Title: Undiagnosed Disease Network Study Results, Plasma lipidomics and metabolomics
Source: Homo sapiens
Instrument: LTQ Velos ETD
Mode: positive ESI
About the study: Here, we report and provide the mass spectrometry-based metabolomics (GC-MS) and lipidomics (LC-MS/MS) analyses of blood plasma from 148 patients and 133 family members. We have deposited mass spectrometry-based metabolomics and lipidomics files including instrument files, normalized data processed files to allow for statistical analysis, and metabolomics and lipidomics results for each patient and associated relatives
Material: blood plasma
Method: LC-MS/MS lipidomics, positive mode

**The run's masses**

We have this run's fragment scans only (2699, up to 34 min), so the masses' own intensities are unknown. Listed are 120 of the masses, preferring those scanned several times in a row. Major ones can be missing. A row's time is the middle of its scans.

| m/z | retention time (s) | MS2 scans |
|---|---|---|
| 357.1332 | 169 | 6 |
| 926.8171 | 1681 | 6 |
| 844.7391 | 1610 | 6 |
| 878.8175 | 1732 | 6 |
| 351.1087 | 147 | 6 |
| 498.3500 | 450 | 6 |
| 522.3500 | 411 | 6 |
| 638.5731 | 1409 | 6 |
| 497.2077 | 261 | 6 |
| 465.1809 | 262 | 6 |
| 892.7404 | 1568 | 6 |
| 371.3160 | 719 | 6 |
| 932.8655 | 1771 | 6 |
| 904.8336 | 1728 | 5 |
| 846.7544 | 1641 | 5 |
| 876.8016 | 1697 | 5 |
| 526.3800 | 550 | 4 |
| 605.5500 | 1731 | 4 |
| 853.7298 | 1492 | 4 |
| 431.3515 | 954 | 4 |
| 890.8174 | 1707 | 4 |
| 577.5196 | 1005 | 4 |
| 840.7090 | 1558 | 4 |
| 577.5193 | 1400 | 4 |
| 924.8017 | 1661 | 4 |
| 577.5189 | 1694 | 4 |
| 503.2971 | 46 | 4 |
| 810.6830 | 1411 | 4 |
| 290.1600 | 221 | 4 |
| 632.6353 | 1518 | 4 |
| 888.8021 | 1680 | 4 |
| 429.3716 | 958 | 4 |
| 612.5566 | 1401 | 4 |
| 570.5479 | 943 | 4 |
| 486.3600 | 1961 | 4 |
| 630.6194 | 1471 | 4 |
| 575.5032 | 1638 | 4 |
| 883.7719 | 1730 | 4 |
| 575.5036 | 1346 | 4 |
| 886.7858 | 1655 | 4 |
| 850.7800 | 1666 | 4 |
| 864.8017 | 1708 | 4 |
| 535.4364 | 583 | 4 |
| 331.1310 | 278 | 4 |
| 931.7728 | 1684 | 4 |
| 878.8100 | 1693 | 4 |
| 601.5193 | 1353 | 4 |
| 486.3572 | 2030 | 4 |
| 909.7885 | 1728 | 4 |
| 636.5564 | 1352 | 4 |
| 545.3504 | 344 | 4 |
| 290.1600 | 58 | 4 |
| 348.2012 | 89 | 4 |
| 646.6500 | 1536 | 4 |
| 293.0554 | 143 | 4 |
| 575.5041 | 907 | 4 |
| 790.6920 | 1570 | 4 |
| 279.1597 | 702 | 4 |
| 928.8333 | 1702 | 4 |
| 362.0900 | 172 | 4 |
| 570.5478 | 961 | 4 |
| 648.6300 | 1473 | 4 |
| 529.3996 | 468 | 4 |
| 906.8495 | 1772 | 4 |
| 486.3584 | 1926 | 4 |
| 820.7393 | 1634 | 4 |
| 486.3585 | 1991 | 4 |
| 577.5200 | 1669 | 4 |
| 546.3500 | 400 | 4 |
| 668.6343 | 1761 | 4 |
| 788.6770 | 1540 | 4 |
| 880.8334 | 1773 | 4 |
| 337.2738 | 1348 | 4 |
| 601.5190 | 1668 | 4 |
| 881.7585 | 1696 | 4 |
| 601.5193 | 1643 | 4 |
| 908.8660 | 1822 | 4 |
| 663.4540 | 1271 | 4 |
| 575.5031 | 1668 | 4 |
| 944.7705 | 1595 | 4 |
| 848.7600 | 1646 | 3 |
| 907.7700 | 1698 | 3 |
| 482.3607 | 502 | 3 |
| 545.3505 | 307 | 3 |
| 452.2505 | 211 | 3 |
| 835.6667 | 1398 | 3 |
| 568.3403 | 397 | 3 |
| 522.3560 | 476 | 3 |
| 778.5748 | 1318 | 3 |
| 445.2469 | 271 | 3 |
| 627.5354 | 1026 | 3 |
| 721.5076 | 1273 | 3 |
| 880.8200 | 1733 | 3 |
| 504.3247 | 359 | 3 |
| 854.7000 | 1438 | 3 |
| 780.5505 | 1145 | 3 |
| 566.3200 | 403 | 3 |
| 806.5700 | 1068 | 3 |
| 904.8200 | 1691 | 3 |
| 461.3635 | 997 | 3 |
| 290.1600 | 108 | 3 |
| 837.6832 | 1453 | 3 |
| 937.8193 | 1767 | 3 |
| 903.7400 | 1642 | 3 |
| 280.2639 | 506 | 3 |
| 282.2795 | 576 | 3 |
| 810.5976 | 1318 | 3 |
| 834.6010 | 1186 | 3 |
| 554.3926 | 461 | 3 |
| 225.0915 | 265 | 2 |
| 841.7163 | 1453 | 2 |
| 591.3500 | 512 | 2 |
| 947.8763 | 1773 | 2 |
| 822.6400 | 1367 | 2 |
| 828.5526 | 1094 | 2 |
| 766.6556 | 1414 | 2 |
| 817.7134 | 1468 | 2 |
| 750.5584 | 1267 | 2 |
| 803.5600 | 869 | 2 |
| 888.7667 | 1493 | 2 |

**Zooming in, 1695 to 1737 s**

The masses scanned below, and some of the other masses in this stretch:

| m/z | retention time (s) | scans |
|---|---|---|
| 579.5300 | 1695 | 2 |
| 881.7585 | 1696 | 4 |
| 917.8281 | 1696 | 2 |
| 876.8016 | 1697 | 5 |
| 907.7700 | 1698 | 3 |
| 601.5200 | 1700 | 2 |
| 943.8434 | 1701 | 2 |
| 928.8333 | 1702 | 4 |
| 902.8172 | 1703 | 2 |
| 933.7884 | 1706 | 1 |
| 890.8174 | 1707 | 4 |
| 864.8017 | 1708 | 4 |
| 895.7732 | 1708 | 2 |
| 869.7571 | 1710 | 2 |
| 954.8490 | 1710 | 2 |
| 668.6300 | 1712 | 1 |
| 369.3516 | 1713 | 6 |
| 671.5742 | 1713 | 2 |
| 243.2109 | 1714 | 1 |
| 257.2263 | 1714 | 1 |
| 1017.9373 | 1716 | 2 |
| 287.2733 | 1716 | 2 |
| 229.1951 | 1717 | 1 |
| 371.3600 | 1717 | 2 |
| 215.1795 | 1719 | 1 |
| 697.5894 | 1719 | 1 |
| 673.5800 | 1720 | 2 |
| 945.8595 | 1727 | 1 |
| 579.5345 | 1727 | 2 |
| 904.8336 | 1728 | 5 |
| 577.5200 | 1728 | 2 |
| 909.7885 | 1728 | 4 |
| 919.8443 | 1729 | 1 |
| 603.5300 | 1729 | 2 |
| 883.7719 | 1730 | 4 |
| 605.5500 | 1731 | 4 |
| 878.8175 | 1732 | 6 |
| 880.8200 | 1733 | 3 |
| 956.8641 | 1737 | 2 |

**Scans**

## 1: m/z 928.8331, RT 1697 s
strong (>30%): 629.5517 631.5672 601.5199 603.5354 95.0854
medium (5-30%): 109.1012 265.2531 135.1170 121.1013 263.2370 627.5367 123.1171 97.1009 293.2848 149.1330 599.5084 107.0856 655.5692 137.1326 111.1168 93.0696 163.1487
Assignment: triacylglycerol; TG 56:4; C59H106O6; [M+NH4]+. Sum composition; the individual chains are not resolved.
Peak formulas, by exact mass: 655.5692 = C43H75O4+; 631.5672 = C41H75O4+; 629.5517 = C41H73O4+; 627.5367 = C41H71O4+; 603.5354 = C39H71O4+; 601.5199 = C39H69O4+; 293.2848 = C20H37O+; 265.2531 = C18H33O+; 263.2370 = C18H31O+; 163.1487 = C12H19+; 149.1330 = C11H17+; 137.1326 = C10H17+; 135.1170 = C10H15+; 123.1171 = C9H15+; 121.1013 = C9H13+; 111.1168 = C8H15+; 109.1012 = C8H13+; 107.0856 = C8H11+; 97.1009 = C7H13+; 95.0854 = C7H11+; 93.0696 = C7H9+

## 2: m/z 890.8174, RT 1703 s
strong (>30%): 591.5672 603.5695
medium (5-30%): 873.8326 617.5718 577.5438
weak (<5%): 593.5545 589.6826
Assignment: Ion formula probably C56H108NO6+. A better scan would help confirm this.

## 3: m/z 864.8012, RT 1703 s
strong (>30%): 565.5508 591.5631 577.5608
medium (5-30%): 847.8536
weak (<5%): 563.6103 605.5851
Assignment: The ion is C54H106NO6+. A better scan would help confirm this.

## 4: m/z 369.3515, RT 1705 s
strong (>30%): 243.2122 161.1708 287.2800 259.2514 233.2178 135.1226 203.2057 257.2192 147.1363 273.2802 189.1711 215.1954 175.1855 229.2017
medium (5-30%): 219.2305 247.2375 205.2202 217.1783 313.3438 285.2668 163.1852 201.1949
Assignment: Ion formula probably C27H45+. Much of the strong signal is not assigned to this ion.

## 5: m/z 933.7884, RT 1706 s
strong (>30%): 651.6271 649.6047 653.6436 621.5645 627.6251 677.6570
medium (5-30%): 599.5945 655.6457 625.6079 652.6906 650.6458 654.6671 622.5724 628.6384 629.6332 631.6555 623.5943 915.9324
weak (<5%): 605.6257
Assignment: Appears at about the same time as scan 1, and the two masses fit one molecule, C59H106O6, as [M+NH4]+ there and [M+Na]+ here. That would make the ion C59H106NaO6+.
Peak formulas, by exact mass: 677.6570 = C46H86NaO+; 653.6436 = C42H85O4+; 652.6906 = C47H88+•; 651.6271 = C42H83O4+; 621.5645 = C43H73O2+; 605.6257 = C41H81O2+

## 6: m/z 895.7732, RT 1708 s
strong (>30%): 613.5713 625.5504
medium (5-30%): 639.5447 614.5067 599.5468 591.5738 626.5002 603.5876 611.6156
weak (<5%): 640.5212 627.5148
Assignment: The ion is C56H104NaO6+. A better scan would help confirm this.

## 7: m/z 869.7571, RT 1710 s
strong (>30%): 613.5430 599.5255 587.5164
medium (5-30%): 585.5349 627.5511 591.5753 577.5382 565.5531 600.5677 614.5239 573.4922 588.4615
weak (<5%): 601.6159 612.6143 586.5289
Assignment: Likely formula C54H102O6 ([M+Na]+, ion C54H102NaO6+). (p = 0.88). Likely class: Glycerolipids. A better scan would help confirm this.
Peak formulas, by exact mass: 613.5430 = C37H73O6+; 599.5255 = C36H71O6+

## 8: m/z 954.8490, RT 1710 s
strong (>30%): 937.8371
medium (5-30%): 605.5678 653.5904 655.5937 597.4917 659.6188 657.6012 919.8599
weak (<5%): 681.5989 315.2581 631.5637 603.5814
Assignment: The ion is C61H112NO6+. A better scan would help confirm this.

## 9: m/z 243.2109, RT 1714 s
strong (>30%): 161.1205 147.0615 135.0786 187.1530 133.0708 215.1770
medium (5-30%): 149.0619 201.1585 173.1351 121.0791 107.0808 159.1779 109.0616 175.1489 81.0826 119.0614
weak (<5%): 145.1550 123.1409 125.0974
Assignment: The ion is C18H27+. A better scan would help confirm this. Much of the strong signal is not assigned to this ion.

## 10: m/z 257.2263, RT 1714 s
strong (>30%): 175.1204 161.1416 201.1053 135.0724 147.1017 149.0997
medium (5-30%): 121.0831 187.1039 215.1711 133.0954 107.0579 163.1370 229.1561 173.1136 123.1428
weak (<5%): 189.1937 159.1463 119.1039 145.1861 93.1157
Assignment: The ion is C19H29+. A better scan would help confirm this. Much of the strong signal is not assigned to this ion.

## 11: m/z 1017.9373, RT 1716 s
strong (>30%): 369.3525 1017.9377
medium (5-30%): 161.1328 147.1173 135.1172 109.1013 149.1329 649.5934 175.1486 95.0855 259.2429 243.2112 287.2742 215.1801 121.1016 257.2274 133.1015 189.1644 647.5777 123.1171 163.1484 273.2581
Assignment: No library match. Formula: undetermined. Small ions: 163.1484 C12H19+, 161.1328 C12H17+, 149.1329 C11H17+, 147.1173 C11H15+, 135.1172 C10H15+, 133.1015 C10H13+, 123.1171 C9H15+, 121.1016 C9H13+, 109.1013 C8H13+, 95.0855 C7H11+.

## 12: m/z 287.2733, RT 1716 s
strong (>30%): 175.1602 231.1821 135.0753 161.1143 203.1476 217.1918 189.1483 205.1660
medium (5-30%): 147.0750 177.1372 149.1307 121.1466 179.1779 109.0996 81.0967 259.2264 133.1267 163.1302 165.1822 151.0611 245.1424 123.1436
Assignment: The ion is C21H35+. A better scan would help confirm this. Much of the strong signal is not assigned to this ion.

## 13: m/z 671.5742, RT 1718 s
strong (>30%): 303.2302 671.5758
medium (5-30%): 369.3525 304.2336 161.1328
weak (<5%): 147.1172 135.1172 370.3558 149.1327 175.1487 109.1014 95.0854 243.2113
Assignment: Tentatively the lipid CE 18:2 (C45H76O2, [M+Na]+). (p = 0.57).
Peak formulas, by exact mass: 671.5758 = C45H76NaO2+ precursor; 369.3525 = C27H45+; 303.2302 = C18H32NaO2+; 161.1328 = C12H17+; 147.1172 = C11H15+

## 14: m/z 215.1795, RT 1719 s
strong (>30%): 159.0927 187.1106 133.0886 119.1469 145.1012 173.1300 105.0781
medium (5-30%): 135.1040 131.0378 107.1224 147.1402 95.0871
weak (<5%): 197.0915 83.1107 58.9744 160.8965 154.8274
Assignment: Ion formula probably C16H23+. The call may need more than this one scan. Much of the strong signal is not assigned to this ion.

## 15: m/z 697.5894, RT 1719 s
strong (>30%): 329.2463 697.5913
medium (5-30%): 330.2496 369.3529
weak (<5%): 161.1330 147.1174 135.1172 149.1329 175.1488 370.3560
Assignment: Likely formula C47H78O2 ([M+Na]+, ion C47H78NaO2+). (p = 0.95). Likely class: Steroids and steroid derivatives.
Peak formulas, by exact mass: 697.5913 = C47H78NaO2+ precursor; 369.3529 = C27H45+; 329.2463 = C20H34NaO2+; 161.1330 = C12H17+

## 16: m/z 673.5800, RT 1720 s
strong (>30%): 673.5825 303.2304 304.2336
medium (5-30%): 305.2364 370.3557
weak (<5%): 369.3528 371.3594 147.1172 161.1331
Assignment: Ion formula probably C45H76NaO2+. The selected precursor is its M+2 isotope peak.

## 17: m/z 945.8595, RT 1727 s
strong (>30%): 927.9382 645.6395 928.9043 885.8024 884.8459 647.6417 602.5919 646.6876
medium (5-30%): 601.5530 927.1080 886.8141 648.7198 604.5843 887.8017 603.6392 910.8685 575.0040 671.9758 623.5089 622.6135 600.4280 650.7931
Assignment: Ion formula probably C59H113N2O6+. Another ion of the same compound would help confirm this.

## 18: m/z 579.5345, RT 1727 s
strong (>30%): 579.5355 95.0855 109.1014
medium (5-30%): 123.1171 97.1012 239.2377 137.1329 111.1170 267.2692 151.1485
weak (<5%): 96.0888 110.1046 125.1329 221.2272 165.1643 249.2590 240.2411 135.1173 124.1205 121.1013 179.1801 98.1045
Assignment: Ion formula probably C37H71O4+.
Peak formulas, by exact mass: 579.5355 = C37H71O4+ precursor; 267.2692 = C18H35O+; 249.2590 = C18H33+; 239.2377 = C16H31O+; 221.2272 = C16H29+; 165.1643 = C12H21+; 151.1485 = C11H19+; 137.1329 = C10H17+; 125.1329 = C9H17+; 123.1171 = C9H15+; 111.1170 = C8H15+; 109.1014 = C8H13+; 97.1012 = C7H13+; 95.0855 = C7H11+

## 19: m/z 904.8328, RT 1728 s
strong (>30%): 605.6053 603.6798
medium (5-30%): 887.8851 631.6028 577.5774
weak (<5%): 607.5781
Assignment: Ion formula probably C57H110NO6+.

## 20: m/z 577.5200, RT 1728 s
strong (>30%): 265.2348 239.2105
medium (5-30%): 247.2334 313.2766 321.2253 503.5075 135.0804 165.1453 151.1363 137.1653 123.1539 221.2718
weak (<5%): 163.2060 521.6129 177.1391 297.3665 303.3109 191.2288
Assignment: The ion is C37H69O4+. A better scan would help confirm this.

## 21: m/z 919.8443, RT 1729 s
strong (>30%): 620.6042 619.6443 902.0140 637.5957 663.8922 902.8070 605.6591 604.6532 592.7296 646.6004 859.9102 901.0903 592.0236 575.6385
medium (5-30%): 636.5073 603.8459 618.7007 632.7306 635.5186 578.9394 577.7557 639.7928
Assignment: Ion formula probably C57H111N2O6+. Another ion of the same compound would help confirm this.

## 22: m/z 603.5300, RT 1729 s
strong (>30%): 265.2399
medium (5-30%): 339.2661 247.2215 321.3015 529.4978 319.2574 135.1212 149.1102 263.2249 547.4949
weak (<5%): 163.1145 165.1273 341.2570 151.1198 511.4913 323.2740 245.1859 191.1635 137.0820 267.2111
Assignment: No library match. Tentative formulas, best first: C34H71N2O6+, score 0.64. The first would be C34H70N2O6 as [M+H]+. If C34H71N2O6+: assigned product ions: 547.4949 C32H67O6+, 165.1273 C11H17O+.

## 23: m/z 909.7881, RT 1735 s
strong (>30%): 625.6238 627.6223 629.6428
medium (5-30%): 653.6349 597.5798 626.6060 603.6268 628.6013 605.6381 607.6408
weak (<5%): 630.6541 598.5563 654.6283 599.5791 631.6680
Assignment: The ion is C57H106NaO6+. A better scan would help confirm this.

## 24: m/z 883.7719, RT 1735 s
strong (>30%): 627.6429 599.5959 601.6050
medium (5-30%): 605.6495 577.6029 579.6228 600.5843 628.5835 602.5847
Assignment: Likely formula C55H104O6 ([M+Na]+, ion C55H104NaO6+). A better scan would help confirm this. (p = 0.92).
Peak formulas, by exact mass: 599.5959 = C38H79O4+

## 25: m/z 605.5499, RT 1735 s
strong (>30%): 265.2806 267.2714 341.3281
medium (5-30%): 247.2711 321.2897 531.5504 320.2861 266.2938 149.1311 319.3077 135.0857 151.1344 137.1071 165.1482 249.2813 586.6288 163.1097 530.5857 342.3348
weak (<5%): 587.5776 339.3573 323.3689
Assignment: Ion formula probably C39H73O4+.

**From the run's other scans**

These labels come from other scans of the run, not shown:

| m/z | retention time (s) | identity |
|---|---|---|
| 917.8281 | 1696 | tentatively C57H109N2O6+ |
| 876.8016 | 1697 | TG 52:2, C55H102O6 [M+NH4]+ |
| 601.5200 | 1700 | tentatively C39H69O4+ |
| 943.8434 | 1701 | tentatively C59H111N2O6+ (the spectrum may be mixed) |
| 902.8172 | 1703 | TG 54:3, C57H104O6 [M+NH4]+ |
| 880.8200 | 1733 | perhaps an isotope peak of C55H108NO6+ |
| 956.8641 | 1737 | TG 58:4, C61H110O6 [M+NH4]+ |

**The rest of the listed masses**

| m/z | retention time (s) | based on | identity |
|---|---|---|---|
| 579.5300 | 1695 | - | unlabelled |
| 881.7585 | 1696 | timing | probably [M+Na]+ of the molecule that gives 876.8016 (TG 52:2) |
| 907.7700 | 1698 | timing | probably [M+Na]+ of the molecule that gives 902.8172 (TG 54:3) |
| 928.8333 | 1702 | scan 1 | TG 56:4, C59H106O6 [M+NH4]+ |
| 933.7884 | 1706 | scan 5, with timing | probably [M+Na]+ of the molecule that gives 928.8333 (TG 56:4) |
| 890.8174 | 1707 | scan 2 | tentatively C56H108NO6+ |
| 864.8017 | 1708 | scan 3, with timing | probably [M+NH4]+ of the molecule that gives 869.7571 (C54H102O6) |
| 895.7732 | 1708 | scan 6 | probably C56H104NaO6+ |
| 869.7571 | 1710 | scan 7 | probably C54H102O6 [M+Na]+ |
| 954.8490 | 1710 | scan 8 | probably C61H112NO6+ |
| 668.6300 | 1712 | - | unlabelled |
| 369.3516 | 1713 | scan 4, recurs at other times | tentatively C27H45+ (the spectrum may be mixed) (perhaps background, or a peak's tail) |
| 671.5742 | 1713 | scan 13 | tentatively CE 18:2, C45H76O2 [M+Na]+ |
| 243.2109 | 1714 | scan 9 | probably C18H27+ (the spectrum may be mixed) |
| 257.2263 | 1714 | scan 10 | probably C19H29+ (the spectrum may be mixed) |
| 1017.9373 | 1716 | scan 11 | unlabelled |
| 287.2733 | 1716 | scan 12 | probably C21H35+ (the spectrum may be mixed) |
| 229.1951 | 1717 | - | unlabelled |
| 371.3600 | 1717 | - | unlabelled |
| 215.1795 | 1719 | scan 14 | tentatively C16H23+ (the spectrum may be mixed) |
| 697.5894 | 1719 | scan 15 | probably C47H78O2 [M+Na]+ |
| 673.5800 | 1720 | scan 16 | perhaps an isotope peak of C45H76NaO2+ |
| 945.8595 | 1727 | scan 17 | tentatively C59H113N2O6+ |
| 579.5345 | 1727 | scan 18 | tentatively C37H71O4+ |
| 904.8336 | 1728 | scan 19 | tentatively C57H110NO6+ |
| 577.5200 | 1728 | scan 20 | probably C37H69O4+ |
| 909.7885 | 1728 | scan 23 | probably C57H106NaO6+ |
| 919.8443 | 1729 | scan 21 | tentatively C57H111N2O6+ |
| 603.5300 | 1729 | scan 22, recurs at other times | unlabelled (perhaps background, or a peak's tail) |
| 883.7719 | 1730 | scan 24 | probably C55H104O6 [M+Na]+ |
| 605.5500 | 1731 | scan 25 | tentatively C39H73O4+ |
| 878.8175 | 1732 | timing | probably [M+NH4]+ of the molecule that gives 883.7719 (C55H104O6) |

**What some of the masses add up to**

- At 1697 s, 2 masses probably come from one molecule, TG 52:2 (C55H102O6): 876.8016 [M+NH4]+ and 881.7585 [M+Na]+.
- At 1702 s, 2 masses probably come from one molecule, TG 56:4 (C59H106O6): 928.8333 [M+NH4]+ and 933.7884 [M+Na]+.
- At 1703 s, 2 masses probably come from one molecule, TG 54:3 (C57H104O6): 902.8172 [M+NH4]+ and 907.7700 [M+Na]+.
- At 1710 s, 2 masses probably come from one molecule, C54H102O6: 869.7571 [M+Na]+ and 864.8017 [M+NH4]+.
- At 1730 s, 2 masses probably come from one molecule, C55H104O6: 883.7719 [M+Na]+ and 878.8175 [M+NH4]+.